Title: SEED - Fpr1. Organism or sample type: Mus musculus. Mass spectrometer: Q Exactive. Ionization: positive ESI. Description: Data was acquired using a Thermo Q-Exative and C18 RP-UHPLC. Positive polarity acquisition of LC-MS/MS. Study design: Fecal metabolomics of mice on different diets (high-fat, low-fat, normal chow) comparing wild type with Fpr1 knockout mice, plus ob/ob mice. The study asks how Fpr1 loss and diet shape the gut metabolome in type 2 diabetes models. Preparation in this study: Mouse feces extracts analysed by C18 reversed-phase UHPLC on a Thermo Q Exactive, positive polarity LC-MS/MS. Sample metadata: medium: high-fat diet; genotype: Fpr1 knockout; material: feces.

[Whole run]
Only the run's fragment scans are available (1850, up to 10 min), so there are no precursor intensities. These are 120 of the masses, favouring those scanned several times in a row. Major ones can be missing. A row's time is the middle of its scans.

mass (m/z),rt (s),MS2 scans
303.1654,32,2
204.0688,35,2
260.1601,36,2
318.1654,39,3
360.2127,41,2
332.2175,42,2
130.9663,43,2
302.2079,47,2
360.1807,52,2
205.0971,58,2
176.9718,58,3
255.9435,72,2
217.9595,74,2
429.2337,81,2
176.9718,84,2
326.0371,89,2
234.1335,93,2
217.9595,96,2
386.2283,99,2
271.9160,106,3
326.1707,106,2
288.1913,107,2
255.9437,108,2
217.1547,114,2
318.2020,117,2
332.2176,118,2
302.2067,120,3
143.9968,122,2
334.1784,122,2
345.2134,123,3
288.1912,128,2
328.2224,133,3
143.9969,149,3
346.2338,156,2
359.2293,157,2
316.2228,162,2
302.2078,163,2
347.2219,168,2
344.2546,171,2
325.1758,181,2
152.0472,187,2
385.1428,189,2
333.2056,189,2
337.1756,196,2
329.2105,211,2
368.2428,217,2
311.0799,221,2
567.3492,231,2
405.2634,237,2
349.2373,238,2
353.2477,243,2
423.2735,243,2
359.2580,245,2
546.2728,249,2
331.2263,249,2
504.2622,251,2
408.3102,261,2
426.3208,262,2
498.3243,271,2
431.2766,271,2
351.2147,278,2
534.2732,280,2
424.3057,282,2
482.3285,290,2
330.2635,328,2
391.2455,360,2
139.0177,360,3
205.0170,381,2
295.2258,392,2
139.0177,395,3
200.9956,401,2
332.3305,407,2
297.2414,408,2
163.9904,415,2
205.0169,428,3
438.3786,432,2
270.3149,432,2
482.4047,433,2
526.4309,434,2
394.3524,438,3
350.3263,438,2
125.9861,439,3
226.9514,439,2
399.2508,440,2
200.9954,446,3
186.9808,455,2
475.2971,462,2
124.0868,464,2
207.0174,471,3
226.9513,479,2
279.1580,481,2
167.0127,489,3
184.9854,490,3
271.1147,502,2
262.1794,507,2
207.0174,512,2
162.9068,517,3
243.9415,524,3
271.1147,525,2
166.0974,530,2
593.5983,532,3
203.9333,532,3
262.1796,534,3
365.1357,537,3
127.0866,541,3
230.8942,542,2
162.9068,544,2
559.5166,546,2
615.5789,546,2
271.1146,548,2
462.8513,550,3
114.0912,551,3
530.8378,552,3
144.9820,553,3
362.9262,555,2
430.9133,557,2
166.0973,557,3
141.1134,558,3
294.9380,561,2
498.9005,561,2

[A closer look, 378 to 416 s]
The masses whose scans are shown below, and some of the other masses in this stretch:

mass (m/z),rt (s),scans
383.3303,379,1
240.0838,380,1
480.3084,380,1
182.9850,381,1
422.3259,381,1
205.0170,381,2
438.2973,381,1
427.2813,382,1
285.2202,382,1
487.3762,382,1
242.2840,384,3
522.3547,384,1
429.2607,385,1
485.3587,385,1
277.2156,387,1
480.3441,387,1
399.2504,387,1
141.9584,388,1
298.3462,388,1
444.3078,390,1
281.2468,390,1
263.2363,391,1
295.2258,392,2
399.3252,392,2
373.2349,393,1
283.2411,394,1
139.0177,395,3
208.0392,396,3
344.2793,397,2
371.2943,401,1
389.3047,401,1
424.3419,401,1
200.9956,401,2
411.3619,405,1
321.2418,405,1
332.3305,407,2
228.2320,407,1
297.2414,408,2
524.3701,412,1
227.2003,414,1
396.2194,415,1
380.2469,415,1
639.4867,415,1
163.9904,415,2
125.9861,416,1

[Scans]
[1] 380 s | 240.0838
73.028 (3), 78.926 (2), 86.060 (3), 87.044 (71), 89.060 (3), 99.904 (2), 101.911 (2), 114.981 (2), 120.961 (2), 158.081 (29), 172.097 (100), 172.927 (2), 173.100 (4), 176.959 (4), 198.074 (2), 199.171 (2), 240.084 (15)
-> Ion C9H15NNaO5+, likely [M+Na]+ of C9H15NO5; structure open. Another ion of the same compound would help confirm this.
Peak formulas, by exact mass:
- 87.044: C4H7O2+
- 158.081: C7H12NO3+ (loss of C2H3NaO2)
- 172.097: C8H14NO3+ (loss of CHNaO2)
- 240.084: precursor

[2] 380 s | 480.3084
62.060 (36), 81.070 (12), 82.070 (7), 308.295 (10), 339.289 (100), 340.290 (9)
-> Fragments are those of a lysophosphatidylethanolamine. Mass fits LPE 18:1, C23H46NO7P, as [M+H]+.
Peak formulas, by exact mass:
- 62.060: C2H8NO+
- 81.070: C6H9+
- 308.295: C20H38NO+
- 339.289: C21H39O3+

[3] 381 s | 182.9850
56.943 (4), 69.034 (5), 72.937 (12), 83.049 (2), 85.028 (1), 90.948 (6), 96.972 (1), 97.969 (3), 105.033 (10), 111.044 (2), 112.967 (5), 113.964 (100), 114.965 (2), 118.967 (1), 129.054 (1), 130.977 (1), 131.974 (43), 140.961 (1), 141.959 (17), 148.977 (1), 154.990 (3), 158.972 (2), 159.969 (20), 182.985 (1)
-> Reads as inorganic or metal-containing ion.

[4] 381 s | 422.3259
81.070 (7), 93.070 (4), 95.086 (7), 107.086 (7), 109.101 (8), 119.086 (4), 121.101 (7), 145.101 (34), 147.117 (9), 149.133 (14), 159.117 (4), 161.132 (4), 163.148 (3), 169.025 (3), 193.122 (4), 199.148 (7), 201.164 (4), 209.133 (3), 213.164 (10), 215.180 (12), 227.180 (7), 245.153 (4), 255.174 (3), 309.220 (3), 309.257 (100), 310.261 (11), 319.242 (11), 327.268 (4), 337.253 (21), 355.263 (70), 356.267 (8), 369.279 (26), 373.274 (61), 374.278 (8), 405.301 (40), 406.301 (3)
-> The ion is C25H44NO4+.
Peak formulas, by exact mass:
- 81.070: C6H9+
- 95.086: C7H11+
- 107.086: C8H11+
- 109.101: C8H13+
- 121.101: C9H13+
- 145.101: C11H13+
- 147.117: C11H15+
- 149.133: C11H17+
- 159.117: C12H15+
- 199.148: C15H19+
- 201.164: C15H21+
- 213.164: C16H21+
- 215.180: C16H23+
- 227.180: C17H23+
- 309.257: C23H33+
- 319.242: C24H31+
- 327.268: C23H35O+
- 337.253: C24H33O+
- 355.263: C24H35O2+
- 369.279: C25H37O2+ (loss of 2 H2O + NH3)
- 373.274: C24H37O3+
- 405.301: C25H41O4+ (loss of NH3)

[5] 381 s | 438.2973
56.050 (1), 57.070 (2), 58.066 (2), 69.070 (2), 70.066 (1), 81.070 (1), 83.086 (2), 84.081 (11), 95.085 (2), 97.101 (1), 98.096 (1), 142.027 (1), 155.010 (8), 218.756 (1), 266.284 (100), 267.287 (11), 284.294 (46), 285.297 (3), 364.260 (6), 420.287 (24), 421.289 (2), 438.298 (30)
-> LPE O-16:1, C21H44NO6P, [M+H]+ (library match).
Peak formulas, by exact mass:
- 81.070: C6H9+
- 83.086: C6H11+
- 84.081: C5H10N+
- 95.085: C7H11+
- 97.101: C7H13+
- 98.096: C6H12N+
- 142.027: C2H9NO4P+
- 155.010: C3H8O5P+
- 266.284: C18H36N+
- 284.294: C18H38NO+
- 364.260: C18H39NO4P+ (loss of C3H6O2)
- 420.287: C21H43NO5P+ (loss of H2O)
- 438.298: precursor

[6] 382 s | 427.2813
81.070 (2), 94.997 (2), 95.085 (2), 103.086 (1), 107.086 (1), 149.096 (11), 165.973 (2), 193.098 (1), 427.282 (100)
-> Best ion formula, uncertain: C27H39O4+. This scan alone may not settle the call.
Peak formulas, by exact mass:
- 81.070: C6H9+
- 95.085: C7H11+
- 107.086: C8H11+
- 149.096: C10H13O+
- 427.282: precursor

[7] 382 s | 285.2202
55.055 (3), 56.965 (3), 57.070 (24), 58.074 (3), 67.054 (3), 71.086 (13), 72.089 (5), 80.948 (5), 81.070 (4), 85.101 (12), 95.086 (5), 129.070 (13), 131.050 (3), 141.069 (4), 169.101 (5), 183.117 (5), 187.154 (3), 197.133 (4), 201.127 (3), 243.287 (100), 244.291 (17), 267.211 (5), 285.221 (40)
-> Low-mass fragments fit 169.101 C13H13+, 129.070 C10H9+, 95.086 C7H11+, 85.101 C6H13+, 71.086 C5H11+, 57.070 C4H9+. No formula scored well. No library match.

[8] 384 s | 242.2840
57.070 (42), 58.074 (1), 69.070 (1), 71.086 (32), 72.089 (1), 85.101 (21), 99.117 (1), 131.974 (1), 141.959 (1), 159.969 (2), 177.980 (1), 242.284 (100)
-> The ion is C16H36N+.
Peak formulas, by exact mass:
- 57.070: C4H9+
- 71.086: C5H11+
- 85.101: C6H13+
- 242.284: precursor

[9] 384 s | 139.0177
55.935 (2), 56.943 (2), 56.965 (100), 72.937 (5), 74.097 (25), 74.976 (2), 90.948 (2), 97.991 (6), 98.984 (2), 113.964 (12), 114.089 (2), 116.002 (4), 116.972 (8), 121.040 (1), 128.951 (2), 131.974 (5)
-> Reads as inorganic or metal-containing ion.

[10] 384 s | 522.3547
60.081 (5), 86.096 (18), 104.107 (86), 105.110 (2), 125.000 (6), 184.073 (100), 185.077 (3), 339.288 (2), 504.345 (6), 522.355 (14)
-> Level 3: LPC 18:1 | C26H52NO7P | [M+H]+.
Peak formulas, by exact mass:
- 60.081: C3H10N+
- 86.096: C5H12N+
- 104.107: C5H14NO+
- 125.000: C2H6O4P+
- 184.073: C5H15NO4P+
- 504.345: C26H51NO6P+ (loss of H2O)
- 522.355: precursor

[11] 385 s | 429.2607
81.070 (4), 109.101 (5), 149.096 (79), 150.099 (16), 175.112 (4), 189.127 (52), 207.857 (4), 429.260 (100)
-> Low-mass fragments fit 149.096 C10H13O+, 109.101 C8H13+. Candidate ion formulas, none certain: C21H37N2O7+ 0.08. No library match.

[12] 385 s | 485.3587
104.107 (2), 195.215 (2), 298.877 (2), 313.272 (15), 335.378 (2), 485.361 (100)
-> Low-mass fragments fit 104.107 C5H14NO+. Commonly read as 104.107 (choline), though other structures fit. Candidate ion formulas, none certain: C26H49N2O6+ 0.11. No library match.

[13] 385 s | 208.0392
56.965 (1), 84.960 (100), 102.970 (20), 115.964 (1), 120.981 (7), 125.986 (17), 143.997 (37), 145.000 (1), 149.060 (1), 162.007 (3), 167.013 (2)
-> Probably not a sample metabolite as such: calcium adduct ion, CaC7H10N3O2+.

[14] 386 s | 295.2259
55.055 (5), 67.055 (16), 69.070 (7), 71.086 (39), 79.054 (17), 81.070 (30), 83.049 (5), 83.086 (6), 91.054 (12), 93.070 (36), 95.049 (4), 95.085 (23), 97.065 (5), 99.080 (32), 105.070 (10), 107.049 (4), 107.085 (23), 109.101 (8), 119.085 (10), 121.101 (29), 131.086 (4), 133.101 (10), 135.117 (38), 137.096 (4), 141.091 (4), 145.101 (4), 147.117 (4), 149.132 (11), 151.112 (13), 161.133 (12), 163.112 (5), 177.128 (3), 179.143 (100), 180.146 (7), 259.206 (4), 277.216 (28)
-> Lipid FA 18:3;O (C18H30O3, [M+H]+), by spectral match.
Peak formulas, by exact mass:
- 55.055: C4H7+
- 67.055: C5H7+
- 69.070: C5H9+
- 71.086: C5H11+
- 79.054: C6H7+
- 81.070: C6H9+
- 83.049: C5H7O+
- 83.086: C6H11+
- 91.054: C7H7+
- 93.070: C7H9+
- 95.049: C6H7O+
- 95.085: C7H11+
- 97.065: C6H9O+
- 99.080: C6H11O+
- 105.070: C8H9+
- 107.049: C7H7O+
- 107.085: C8H11+
- 109.101: C8H13+
- 119.085: C9H11+
- 121.101: C9H13+
- 131.086: C10H11+
- 133.101: C10H13+
- 135.117: C10H15+
- 137.096: C9H13O+
- 141.091: C8H13O2+
- 145.101: C11H13+
- 147.117: C11H15+
- 149.132: C11H17+
- 151.112: C10H15O+
- 161.133: C12H17+
- 163.112: C11H15O+
- 177.128: C12H17O+
- 179.143: C12H19O+
- 277.216: C18H29O2+ (loss of H2O)

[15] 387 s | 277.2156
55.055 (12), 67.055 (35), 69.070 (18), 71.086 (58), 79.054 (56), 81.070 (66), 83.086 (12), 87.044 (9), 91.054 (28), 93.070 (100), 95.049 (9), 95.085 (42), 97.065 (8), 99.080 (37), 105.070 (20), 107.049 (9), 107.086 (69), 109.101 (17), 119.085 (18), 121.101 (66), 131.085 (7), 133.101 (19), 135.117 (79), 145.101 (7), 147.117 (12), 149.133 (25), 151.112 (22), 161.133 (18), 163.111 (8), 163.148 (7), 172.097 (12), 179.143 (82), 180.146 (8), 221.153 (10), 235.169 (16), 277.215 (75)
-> The ion is C18H29O2+.
Peak formulas, by exact mass:
- 55.055: C4H7+
- 67.055: C5H7+
- 69.070: C5H9+
- 71.086: C5H11+
- 79.054: C6H7+
- 81.070: C6H9+
- 83.086: C6H11+
- 87.044: C4H7O2+
- 91.054: C7H7+
- 93.070: C7H9+
- 95.049: C6H7O+
- 95.085: C7H11+
- 97.065: C6H9O+
- 99.080: C6H11O+
- 105.070: C8H9+
- 107.049: C7H7O+
- 107.086: C8H11+
- 109.101: C8H13+
- 119.085: C9H11+
- 121.101: C9H13+
- 131.085: C10H11+
- 133.101: C10H13+
- 135.117: C10H15+
- 145.101: C11H13+
- 147.117: C11H15+
- 149.133: C11H17+
- 151.112: C10H15O+
- 161.133: C12H17+
- 163.111: C11H15O+
- 163.148: C12H19+
- 179.143: C12H19O+ (loss of C6H10O)
- 221.153: C14H21O2+ (loss of C4H8)
- 235.169: C15H23O2+ (loss of C3H6)
- 277.215: precursor

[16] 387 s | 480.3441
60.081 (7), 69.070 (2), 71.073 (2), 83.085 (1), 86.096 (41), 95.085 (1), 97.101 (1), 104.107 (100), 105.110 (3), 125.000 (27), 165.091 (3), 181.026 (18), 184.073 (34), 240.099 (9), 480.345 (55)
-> The ion is C24H51NO6P+. Likely class: Glycerophospholipids.
Peak formulas, by exact mass:
- 60.081: C3H10N+
- 86.096: C5H12N+
- 104.107: C5H14NO+
- 125.000: C2H6O4P+
- 181.026: C5H10O5P+
- 184.073: C5H15NO4P+
- 240.099: C8H19NO5P+
- 480.345: precursor

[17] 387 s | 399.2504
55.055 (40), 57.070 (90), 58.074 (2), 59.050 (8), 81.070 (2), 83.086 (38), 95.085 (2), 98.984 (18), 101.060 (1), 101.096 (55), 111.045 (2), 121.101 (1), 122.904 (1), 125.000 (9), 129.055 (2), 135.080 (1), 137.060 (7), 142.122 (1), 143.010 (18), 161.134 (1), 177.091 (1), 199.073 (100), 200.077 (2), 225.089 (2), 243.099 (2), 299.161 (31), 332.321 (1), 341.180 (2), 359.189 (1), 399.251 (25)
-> C18H39O7P, seen as [M+H]+; assigned to Tri(butoxyethyl)phosphate, CCCCOCCOP(=O)(OCCOCCCC)OCCOCCCC. Likely class: Organic phosphoric acids and derivatives.
Peak formulas, by exact mass:
- 55.055: C4H7+
- 57.070: C4H9+ (piece *CCCC)
- 59.050: C3H7O+
- 83.086: C6H11+
- 98.984: H4O4P+
- 101.096: C6H13O+ (piece *CCOCCCC)
- 125.000: C2H6O4P+
- 137.060: C8H9O2+
- 143.010: C2H8O5P+
- 199.073: C6H16O5P+
- 299.161: C12H28O6P+ (piece *OP(=O)(OCCOCCCC)OCCOCCCC)
- 399.251: precursor
Candidates for C18H39O7P [M+H]+, with the chance of each:
- Tri(butoxyethyl)phosphate, CCCCOCCOP(=O)(OCCOCCCC)OCCOCCCC (0.97)
- not listed (0.03)

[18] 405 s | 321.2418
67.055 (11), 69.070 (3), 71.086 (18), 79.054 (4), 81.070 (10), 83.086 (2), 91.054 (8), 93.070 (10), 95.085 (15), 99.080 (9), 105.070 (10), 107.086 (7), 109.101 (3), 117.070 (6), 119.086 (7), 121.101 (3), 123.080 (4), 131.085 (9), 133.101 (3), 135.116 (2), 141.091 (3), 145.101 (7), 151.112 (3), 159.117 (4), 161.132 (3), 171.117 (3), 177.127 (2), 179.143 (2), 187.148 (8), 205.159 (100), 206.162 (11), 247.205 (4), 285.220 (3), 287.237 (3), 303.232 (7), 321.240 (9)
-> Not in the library, but it fragments like FA 18:3;O offset by +26.0157 = +C2H2. Formula C20H32O3, [M+H]+. Suggests C2H2 more (two carbons and a double bond). The formula is firmer than the structure.
Peak formulas, by exact mass:
- 67.055: C5H7+
- 69.070: C5H9+
- 71.086: C5H11+
- 79.054: C6H7+
- 81.070: C6H9+
- 83.086: C6H11+
- 91.054: C7H7+
- 93.070: C7H9+
- 95.085: C7H11+
- 99.080: C6H11O+
- 105.070: C8H9+
- 107.086: C8H11+
- 109.101: C8H13+
- 117.070: C9H9+
- 119.086: C9H11+
- 121.101: C9H13+
- 123.080: C8H11O+
- 131.085: C10H11+
- 133.101: C10H13+
- 135.116: C10H15+
- 141.091: C8H13O2+
- 145.101: C11H13+
- 151.112: C10H15O+
- 159.117: C12H15+
- 161.132: C12H17+
- 171.117: C13H15+
- 177.127: C12H17O+
- 179.143: C12H19O+
- 187.148: C14H19+
- 205.159: C14H21O+
- 303.232: C20H31O2+ (loss of H2O)
- 321.240: precursor

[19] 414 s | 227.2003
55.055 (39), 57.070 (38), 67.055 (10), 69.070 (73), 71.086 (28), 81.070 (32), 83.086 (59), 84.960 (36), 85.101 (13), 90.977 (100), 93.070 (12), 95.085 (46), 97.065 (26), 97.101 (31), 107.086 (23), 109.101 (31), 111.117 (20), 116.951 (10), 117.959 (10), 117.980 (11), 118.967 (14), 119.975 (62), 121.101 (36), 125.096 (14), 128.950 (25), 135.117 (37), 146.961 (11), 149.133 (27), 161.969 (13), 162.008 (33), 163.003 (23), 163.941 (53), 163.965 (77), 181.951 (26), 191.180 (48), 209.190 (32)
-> The ion is C14H27O2+. Likely class: Fatty Acyls.
Peak formulas, by exact mass:
- 55.055: C4H7+
- 57.070: C4H9+
- 67.055: C5H7+
- 69.070: C5H9+
- 71.086: C5H11+
- 81.070: C6H9+
- 83.086: C6H11+
- 85.101: C6H13+
- 93.070: C7H9+
- 95.085: C7H11+
- 97.065: C6H9O+
- 97.101: C7H13+
- 107.086: C8H11+
- 109.101: C8H13+
- 111.117: C8H15+
- 121.101: C9H13+
- 125.096: C8H13O+
- 149.133: C11H17+
- 191.180: C14H23+ (loss of 2 H2O)
- 209.190: C14H25O+ (loss of H2O)

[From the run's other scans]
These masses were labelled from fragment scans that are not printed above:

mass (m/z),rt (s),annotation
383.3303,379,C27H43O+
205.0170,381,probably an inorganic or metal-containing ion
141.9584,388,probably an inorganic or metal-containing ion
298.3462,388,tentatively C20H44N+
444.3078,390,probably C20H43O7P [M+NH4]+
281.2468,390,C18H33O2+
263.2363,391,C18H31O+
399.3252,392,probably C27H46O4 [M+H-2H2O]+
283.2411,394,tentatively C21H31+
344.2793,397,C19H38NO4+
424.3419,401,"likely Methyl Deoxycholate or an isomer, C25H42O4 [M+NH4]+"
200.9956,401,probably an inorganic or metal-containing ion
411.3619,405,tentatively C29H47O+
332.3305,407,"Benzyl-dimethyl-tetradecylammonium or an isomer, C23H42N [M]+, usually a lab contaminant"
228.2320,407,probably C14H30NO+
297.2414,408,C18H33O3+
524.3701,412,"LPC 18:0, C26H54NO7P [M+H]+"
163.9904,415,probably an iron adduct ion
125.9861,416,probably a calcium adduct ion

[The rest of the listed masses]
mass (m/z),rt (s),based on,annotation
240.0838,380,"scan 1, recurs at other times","probably C9H15NO5 [M+Na]+ (perhaps background, or a peak's tail)"
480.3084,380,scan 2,"LPE 18:1, C23H46NO7P [M+H]+"
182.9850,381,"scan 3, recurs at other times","probably an inorganic or metal-containing ion (perhaps background, or a peak's tail)"
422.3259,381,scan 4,C25H44NO4+
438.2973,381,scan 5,"putatively LPE O-16:1, C21H44NO6P [M+H]+"
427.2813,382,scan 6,tentatively C27H39O4+
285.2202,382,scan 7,unknown
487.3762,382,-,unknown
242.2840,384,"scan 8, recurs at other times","C16H36N+ (perhaps background, or a peak's tail)"
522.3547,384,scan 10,"LPC 18:1, C26H52NO7P [M+H]+"
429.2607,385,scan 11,unknown
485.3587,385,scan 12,unknown
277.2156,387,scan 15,C18H29O2+
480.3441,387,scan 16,C24H51NO6P+
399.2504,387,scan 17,"Tri(butoxyethyl)phosphate, C18H39O7P [M+H]+, usually a lab contaminant"
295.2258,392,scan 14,"putatively FA 18:3;O, C18H30O3 [M+H]+"
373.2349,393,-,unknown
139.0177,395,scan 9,probably an inorganic or metal-containing ion
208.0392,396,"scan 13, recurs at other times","probably a calcium adduct ion (perhaps background, or a peak's tail)"
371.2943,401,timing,probably [M+H-2H2O]+ of the molecule that gives 424.3419 (likely Methyl Deoxycholate or an isomer)
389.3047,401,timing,probably [M+H-H2O]+ of the molecule that gives 424.3419 (likely Methyl Deoxycholate or an isomer)
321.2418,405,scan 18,probably C20H32O3 [M+H]+
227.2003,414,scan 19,C14H27O2+
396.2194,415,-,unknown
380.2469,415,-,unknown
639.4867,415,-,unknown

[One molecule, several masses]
- At 401 s, 3 masses probably come from one molecule, likely Methyl Deoxycholate or an isomer (C25H42O4): 424.3419 [M+NH4]+, 389.3047 [M+H-H2O]+ and 371.2943 [M+H-2H2O]+.